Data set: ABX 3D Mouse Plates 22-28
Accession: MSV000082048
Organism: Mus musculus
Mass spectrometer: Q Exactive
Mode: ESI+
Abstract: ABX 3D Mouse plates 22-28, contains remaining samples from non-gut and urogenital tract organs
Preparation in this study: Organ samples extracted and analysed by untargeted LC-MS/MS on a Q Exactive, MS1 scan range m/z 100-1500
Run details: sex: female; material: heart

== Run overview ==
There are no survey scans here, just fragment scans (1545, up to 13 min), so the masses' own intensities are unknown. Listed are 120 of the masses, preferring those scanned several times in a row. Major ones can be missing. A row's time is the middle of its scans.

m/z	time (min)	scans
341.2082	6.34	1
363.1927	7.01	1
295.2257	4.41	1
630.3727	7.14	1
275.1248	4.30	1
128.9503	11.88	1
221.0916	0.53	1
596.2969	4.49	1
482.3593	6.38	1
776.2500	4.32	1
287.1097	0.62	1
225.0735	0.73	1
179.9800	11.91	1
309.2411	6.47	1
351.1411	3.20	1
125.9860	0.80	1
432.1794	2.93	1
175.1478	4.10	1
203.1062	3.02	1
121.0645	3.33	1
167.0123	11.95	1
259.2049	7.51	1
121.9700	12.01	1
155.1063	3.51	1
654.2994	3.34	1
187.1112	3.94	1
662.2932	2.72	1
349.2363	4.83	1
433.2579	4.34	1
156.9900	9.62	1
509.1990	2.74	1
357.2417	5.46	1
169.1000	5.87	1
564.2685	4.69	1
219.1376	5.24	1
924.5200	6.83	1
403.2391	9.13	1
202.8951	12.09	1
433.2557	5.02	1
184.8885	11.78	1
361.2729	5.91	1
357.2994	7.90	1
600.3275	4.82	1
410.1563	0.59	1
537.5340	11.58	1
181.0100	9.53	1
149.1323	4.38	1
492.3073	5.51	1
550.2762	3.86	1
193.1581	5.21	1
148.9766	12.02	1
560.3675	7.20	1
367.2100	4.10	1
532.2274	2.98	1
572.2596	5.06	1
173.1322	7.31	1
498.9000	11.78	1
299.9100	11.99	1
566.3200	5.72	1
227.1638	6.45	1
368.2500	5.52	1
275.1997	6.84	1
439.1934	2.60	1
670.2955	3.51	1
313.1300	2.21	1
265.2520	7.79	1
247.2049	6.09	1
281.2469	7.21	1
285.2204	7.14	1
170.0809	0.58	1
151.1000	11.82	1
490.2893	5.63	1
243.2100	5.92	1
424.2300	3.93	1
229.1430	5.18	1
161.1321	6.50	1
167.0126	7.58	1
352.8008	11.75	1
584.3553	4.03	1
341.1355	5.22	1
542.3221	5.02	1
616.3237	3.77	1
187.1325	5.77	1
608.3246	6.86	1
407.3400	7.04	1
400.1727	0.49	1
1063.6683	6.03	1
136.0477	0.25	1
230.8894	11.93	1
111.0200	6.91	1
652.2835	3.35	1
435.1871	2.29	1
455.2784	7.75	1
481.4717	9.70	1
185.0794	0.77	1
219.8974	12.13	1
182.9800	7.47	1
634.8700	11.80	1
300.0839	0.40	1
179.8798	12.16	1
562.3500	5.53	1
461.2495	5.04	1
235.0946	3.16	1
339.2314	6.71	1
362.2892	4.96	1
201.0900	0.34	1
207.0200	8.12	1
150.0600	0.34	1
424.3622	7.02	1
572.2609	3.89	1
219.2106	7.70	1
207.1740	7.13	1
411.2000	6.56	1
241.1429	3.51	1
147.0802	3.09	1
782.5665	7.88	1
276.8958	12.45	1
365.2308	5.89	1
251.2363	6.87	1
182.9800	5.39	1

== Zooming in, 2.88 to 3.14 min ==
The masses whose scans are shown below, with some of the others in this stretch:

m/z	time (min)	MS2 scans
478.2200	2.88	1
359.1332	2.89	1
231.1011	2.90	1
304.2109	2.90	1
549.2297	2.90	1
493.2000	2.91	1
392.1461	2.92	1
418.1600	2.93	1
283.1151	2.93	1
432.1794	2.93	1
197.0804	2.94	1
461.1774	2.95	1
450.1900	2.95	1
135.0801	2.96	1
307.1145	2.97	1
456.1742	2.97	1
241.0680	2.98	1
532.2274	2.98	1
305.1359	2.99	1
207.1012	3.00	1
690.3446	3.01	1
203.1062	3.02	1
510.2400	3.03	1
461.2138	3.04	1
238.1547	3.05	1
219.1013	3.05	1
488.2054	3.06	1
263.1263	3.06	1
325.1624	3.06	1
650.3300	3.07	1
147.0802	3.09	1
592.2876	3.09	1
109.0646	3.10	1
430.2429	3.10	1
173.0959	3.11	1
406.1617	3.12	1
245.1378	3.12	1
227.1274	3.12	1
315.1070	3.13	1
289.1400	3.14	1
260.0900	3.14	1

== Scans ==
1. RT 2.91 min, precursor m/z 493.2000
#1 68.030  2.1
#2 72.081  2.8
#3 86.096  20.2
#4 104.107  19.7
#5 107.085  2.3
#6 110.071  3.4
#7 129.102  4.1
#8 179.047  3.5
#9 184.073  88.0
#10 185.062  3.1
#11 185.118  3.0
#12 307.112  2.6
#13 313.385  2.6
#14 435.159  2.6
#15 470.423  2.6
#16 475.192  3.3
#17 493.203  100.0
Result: By mass alone: 104.107 C5H14NO+, 86.096 C5H12N+. Often a marker: 104.107 (choline); isomers are possible.

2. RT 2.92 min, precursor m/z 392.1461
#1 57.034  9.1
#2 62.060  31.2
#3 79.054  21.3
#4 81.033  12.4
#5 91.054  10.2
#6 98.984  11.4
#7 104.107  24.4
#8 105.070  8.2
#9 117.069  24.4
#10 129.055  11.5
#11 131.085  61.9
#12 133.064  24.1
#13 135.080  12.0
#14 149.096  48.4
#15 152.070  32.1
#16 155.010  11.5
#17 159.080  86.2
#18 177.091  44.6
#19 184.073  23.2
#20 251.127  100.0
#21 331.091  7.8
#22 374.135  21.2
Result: Losses from the precursor: H2O to 374.135, C2H8NO4P to 251.127. Tentative formulas, best first: C16H27NO8P+ 0.50; C21H23NNaO5+ 0.31. If C16H27NO8P+: fragment formulas: 251.127 C14H19O4+, 159.080 C11H11O+, 131.085 C10H11+.

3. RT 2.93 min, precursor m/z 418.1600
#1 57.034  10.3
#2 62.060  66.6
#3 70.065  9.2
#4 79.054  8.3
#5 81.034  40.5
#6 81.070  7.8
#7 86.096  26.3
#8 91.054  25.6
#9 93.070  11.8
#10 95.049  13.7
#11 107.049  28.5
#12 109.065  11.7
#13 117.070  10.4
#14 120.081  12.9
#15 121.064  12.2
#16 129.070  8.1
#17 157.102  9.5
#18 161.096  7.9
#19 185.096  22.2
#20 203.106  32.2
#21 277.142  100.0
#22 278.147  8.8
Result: Tentative formulas, best first: C20H24N3O7+ 0.76. Top candidate: [M+H]+ of C20H23N3O7. If C20H24N3O7+: fragment formulas: 203.106 C13H15O2+, 81.034 C5H5O+, 62.060 C2H8NO+.

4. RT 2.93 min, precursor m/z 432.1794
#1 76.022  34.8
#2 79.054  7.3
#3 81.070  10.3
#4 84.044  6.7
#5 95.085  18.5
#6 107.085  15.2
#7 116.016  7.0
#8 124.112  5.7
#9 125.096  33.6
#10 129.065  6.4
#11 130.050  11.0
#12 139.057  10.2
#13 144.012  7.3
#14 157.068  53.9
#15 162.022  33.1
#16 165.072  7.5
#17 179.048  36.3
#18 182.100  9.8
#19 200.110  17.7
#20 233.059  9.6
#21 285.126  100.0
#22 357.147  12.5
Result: Losses from the precursor: C2H5NO2 to 357.147. Assigned product ions: 285.126 C13H21N2O3S+, 157.068 C8H13OS+, 125.096 C8H13O+, 76.022 C2H6NS+. C18H30N3O7S+; most likely C18H29N3O7S as [M+H]+. No structure assigned. Confidence 0.88.

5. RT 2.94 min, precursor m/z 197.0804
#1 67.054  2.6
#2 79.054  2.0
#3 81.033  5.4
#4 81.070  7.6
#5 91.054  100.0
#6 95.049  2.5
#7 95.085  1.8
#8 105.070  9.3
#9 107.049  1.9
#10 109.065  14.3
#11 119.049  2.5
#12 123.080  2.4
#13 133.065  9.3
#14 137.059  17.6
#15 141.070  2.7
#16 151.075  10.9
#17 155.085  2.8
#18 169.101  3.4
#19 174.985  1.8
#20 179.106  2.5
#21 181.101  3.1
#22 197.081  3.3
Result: Assigned ions: 151.075 C9H11O2+, 137.059 C8H9O2+, 133.065 C9H9O+, 109.065 C7H9O+, 105.070 C8H9+, 91.054 C7H7+. C10H13O4+; most likely C10H12O4 as [M+H]+. No structure assigned. Confidence 0.76.

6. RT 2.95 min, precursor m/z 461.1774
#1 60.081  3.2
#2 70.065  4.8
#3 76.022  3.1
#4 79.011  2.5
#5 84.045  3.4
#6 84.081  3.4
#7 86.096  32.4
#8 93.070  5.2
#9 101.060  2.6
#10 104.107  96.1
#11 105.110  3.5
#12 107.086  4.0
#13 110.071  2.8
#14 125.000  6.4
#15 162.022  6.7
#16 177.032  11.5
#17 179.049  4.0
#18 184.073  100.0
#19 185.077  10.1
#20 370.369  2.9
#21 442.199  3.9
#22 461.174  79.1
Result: By mass alone: 104.107 C5H14NO+, 93.070 C7H9+, 86.096 C5H12N+. Often a marker: 104.107 (choline); isomers are possible.

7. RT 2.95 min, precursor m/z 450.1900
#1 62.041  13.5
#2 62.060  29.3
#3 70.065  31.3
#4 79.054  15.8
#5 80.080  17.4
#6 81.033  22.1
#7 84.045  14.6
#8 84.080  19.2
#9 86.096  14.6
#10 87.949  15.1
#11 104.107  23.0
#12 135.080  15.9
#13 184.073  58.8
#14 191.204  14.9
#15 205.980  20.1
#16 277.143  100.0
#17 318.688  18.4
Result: Tentative formulas, best first: C26H28NO6+ 0.87. Top candidate: [M+H]+ of C26H27NO6. If C26H28NO6+: assigned ions: 277.143 C16H21O4+, 70.065 C4H8N+, 62.060 C2H8NO+.

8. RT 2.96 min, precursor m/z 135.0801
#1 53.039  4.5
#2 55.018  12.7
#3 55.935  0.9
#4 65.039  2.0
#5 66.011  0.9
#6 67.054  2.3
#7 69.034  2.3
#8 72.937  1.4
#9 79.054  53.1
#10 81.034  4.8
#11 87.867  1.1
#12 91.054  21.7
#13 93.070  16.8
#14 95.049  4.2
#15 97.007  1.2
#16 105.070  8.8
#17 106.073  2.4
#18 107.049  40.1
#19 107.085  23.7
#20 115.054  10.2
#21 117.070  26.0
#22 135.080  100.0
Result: Composition C9H11O+; not identified further. Confidence 1.00.

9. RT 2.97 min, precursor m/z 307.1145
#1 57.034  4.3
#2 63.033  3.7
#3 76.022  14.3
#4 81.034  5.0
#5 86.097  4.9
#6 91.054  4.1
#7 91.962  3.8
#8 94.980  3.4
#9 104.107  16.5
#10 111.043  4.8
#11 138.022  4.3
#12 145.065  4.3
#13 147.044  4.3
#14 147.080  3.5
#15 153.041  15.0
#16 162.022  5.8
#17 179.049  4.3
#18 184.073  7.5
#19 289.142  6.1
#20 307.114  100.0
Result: By mass alone: 104.107 C5H14NO+, 91.054 C7H7+, 86.097 C5H12N+, 81.034 C5H5O+, 57.034 C3H5O+. Often a marker: 104.107 (choline), 91.054 (benzyl or tropylium); isomers are possible.

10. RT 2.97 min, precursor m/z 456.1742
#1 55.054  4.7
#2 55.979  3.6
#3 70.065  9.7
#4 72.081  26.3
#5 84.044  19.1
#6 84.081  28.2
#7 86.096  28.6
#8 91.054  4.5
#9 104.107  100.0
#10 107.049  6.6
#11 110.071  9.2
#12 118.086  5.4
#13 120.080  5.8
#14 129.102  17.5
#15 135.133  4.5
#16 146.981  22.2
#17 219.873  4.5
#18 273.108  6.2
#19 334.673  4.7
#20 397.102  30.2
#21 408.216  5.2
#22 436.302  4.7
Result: Losses from the precursor: C3H9N to 397.102. By mass alone: 104.107 C5H14NO+, 86.096 C5H12N+, 84.081 C5H10N+, 84.044 C4H6NO+, 72.081 C4H10N+. Often a marker: 104.107 (choline), 86.096 (leucine or isoleucine immonium), 84.081 (lysine or pipecolate immonium); isomers are possible.

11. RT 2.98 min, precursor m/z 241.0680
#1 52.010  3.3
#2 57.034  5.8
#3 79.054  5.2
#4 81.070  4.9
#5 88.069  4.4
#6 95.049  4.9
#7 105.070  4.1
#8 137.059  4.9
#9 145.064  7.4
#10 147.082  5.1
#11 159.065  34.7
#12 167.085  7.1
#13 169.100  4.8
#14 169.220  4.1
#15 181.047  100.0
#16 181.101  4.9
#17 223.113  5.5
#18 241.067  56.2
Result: Fragment formulas: 181.047 C7H10NaO4+, 159.065 C7H11O4+, 137.059 C8H9O2+, 95.049 C6H7O+, 79.054 C6H7+, 57.034 C3H5O+. [M+Na]+ of C9H14O6: triacetin, CC(=O)OCC(COC(C)=O)OC(C)=O, or an isomer much like it. Confidence 0.92.
Possible structures for C9H14O6 [M+Na]+ (probability): triacetin, CC(=O)OCC(COC(C)=O)OC(C)=O, p=45%; not listed, p=55%

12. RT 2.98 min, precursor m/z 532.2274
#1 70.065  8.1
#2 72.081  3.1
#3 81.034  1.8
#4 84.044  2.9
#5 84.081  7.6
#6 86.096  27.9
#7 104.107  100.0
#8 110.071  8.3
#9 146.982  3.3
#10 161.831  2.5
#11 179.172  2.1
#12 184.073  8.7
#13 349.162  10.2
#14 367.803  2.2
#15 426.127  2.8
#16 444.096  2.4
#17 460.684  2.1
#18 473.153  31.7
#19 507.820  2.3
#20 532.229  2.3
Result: Losses from the precursor: C3H9N to 473.153. By mass alone: 110.071 C5H8N3+, 104.107 C5H14NO+, 86.096 C5H12N+, 84.081 C5H10N+, 70.065 C4H8N+. Often a marker: 104.107 (choline); isomers are possible. Tentative formulas, best first: C26H34N3O9+ 0.36.

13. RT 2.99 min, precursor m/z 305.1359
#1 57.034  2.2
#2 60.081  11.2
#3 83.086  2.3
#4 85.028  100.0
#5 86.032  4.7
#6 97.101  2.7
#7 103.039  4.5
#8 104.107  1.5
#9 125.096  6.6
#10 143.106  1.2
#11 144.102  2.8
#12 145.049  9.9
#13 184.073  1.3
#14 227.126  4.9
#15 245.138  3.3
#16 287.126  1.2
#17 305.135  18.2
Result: Best ion formula, uncertain: C15H22NaO5+. A better scan would help confirm this. Confidence 0.70.

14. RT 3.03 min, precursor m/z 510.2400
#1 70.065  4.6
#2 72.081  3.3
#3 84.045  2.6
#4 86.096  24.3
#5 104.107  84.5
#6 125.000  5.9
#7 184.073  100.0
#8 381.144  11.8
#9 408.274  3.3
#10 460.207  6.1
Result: By mass alone: 104.107 C5H14NO+, 86.096 C5H12N+. Often a marker: 104.107 (choline); isomers are possible.

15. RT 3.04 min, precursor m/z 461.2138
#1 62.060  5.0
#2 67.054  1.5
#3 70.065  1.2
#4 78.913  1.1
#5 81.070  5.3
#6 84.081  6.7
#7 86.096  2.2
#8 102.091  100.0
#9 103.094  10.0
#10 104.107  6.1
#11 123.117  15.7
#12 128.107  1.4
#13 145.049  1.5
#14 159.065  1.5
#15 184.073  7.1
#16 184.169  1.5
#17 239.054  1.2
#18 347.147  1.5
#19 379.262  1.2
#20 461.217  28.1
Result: By mass alone: 123.117 C9H15+, 104.107 C5H14NO+, 102.091 C5H12NO+, 84.081 C5H10N+, 81.070 C6H9+.

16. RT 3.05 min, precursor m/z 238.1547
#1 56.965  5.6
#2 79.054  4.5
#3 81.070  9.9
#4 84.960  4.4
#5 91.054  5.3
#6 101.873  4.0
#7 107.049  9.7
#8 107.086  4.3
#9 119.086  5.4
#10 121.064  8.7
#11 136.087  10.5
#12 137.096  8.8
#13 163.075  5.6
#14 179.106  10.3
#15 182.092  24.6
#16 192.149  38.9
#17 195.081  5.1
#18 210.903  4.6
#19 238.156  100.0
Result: Assigned ions: 192.149 C11H18N3+, 182.092 C8H12N3O2+. Best ion formula, uncertain: C12H20N3O2+. Confidence 0.81.

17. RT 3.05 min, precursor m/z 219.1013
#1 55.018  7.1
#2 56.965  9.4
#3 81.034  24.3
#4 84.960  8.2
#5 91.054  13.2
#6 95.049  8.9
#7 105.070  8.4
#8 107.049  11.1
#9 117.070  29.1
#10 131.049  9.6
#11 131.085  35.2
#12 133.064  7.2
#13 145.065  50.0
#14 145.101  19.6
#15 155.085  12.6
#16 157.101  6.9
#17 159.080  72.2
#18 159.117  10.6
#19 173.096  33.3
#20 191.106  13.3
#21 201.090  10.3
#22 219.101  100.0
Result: Assigned ions: 173.096 C12H13O+, 159.080 C11H11O+, 145.065 C10H9O+, 131.085 C10H11+, 117.070 C9H9+, 81.034 C5H5O+. Composition C13H15O3+; not identified further. Confidence 1.00.

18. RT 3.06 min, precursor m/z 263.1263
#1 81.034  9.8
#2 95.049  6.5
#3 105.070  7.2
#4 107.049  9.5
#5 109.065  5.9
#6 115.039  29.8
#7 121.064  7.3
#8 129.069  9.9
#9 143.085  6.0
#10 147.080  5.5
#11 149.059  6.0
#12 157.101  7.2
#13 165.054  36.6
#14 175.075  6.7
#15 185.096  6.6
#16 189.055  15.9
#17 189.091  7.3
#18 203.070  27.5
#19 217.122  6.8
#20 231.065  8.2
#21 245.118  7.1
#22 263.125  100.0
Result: Losses from the precursor: CH2O2 to 217.122. Tentative formulas, best first: C15H19O4+ 0.88. If C15H19O4+: peaks explained: 203.070 C12H11O3+, 189.055 C11H9O3+, 165.054 C9H9O3+, 115.039 C5H7O3+.

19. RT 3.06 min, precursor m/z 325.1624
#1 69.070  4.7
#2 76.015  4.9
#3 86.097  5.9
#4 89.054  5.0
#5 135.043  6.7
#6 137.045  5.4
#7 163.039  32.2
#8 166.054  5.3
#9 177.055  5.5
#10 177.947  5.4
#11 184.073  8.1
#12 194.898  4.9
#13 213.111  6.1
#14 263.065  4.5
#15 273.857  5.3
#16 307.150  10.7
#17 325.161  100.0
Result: By mass alone: 137.045 C5H5N4O+, 86.097 C5H12N+, 69.070 C5H9+.

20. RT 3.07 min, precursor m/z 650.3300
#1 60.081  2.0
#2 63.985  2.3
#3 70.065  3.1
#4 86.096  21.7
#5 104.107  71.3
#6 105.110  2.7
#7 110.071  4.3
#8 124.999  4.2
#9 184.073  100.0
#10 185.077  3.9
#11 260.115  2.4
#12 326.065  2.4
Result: Peaks explained: 184.073 C5H15NO4P+, 104.107 C5H14NO+, 86.096 C5H12N+. Best ion formula, uncertain: C30H53NO12P+. Confidence 0.81.

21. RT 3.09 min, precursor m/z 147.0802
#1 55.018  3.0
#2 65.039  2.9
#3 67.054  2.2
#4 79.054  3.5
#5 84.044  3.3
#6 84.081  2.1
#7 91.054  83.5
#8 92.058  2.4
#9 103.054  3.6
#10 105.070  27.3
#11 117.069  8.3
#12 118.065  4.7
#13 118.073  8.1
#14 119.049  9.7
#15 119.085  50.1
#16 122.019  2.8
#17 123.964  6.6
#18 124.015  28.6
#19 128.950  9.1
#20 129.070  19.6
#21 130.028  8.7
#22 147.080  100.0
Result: Fragment formulas: 119.085 C9H11+, 91.054 C7H7+. Composition C10H11O+; not identified further. Confidence 1.00.

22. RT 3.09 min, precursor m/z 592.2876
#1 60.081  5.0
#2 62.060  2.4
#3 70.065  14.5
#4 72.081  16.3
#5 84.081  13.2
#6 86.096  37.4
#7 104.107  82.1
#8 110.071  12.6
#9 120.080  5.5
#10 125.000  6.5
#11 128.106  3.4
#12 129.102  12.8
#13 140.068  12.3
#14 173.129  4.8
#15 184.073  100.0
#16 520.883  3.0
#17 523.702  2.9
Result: By mass alone: 104.107 C5H14NO+, 86.096 C5H12N+, 84.081 C5H10N+, 72.081 C4H10N+, 70.065 C4H8N+. Often a marker: 104.107 (choline); isomers are possible.

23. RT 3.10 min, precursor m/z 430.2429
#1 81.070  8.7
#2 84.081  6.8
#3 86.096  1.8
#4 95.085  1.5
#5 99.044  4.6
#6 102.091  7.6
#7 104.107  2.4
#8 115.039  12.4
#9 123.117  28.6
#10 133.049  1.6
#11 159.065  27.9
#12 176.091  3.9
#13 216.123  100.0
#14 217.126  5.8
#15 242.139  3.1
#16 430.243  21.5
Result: Assigned ions: 216.123 C10H18NO4+, 159.065 C7H11O4+, 123.117 C9H15+, 115.039 C5H7O3+. Composition C21H36NO8+; not identified further. Confidence 0.99.

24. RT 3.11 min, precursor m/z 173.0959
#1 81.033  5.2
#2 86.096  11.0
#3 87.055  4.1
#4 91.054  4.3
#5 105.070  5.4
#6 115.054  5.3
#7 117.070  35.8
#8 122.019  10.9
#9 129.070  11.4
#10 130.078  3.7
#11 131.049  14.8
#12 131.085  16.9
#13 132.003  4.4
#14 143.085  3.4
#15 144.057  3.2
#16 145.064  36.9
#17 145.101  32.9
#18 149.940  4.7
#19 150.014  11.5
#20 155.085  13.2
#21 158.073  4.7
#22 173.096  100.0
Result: Losses from the precursor: CO to 145.101, C2H4 to 145.064, C2H2O to 131.085, C3H6 to 131.049. By mass alone: 155.085 C12H11+, 145.101 C11H13+, 131.085 C10H11+, 129.070 C10H9+, 117.070 C9H9+.

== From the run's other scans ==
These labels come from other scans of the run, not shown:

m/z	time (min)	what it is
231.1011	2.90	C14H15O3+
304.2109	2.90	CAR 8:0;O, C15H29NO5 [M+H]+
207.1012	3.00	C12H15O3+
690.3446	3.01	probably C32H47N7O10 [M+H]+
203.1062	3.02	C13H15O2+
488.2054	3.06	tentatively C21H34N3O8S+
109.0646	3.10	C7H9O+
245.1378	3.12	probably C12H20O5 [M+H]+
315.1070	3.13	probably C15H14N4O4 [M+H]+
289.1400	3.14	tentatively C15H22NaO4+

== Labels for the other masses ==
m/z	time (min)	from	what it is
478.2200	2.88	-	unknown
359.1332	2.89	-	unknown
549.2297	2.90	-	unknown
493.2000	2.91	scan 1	unknown
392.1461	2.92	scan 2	unknown
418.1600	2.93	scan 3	unknown
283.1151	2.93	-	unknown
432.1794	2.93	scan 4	probably C18H29N3O7S [M+H]+
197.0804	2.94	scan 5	probably C10H12O4 [M+H]+
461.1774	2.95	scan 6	unknown
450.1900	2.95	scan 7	unknown
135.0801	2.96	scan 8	C9H11O+
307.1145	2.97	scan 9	unknown
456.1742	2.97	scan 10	unknown
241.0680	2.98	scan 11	triacetin or an isomer, C9H14O6 [M+Na]+
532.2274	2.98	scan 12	unknown
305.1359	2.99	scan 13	tentatively C15H22NaO5+
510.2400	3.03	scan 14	unknown
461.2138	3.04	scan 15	unknown
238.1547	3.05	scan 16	tentatively C12H20N3O2+
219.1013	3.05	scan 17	C13H15O3+
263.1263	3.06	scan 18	unknown
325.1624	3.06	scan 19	unknown
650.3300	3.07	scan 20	tentatively C30H53NO12P+
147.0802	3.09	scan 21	C10H11O+
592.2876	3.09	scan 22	unknown
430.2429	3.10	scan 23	C21H36NO8+
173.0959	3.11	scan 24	unknown
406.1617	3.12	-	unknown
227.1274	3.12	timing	probably [M+H-H2O]+ of the molecule that gives 245.1378 (C12H20O5)
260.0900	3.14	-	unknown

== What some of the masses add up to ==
- At 3.12 min, 2 masses probably come from one molecule, C12H20O5: 245.1378 [M+H]+ and 227.1274 [M+H-H2O]+.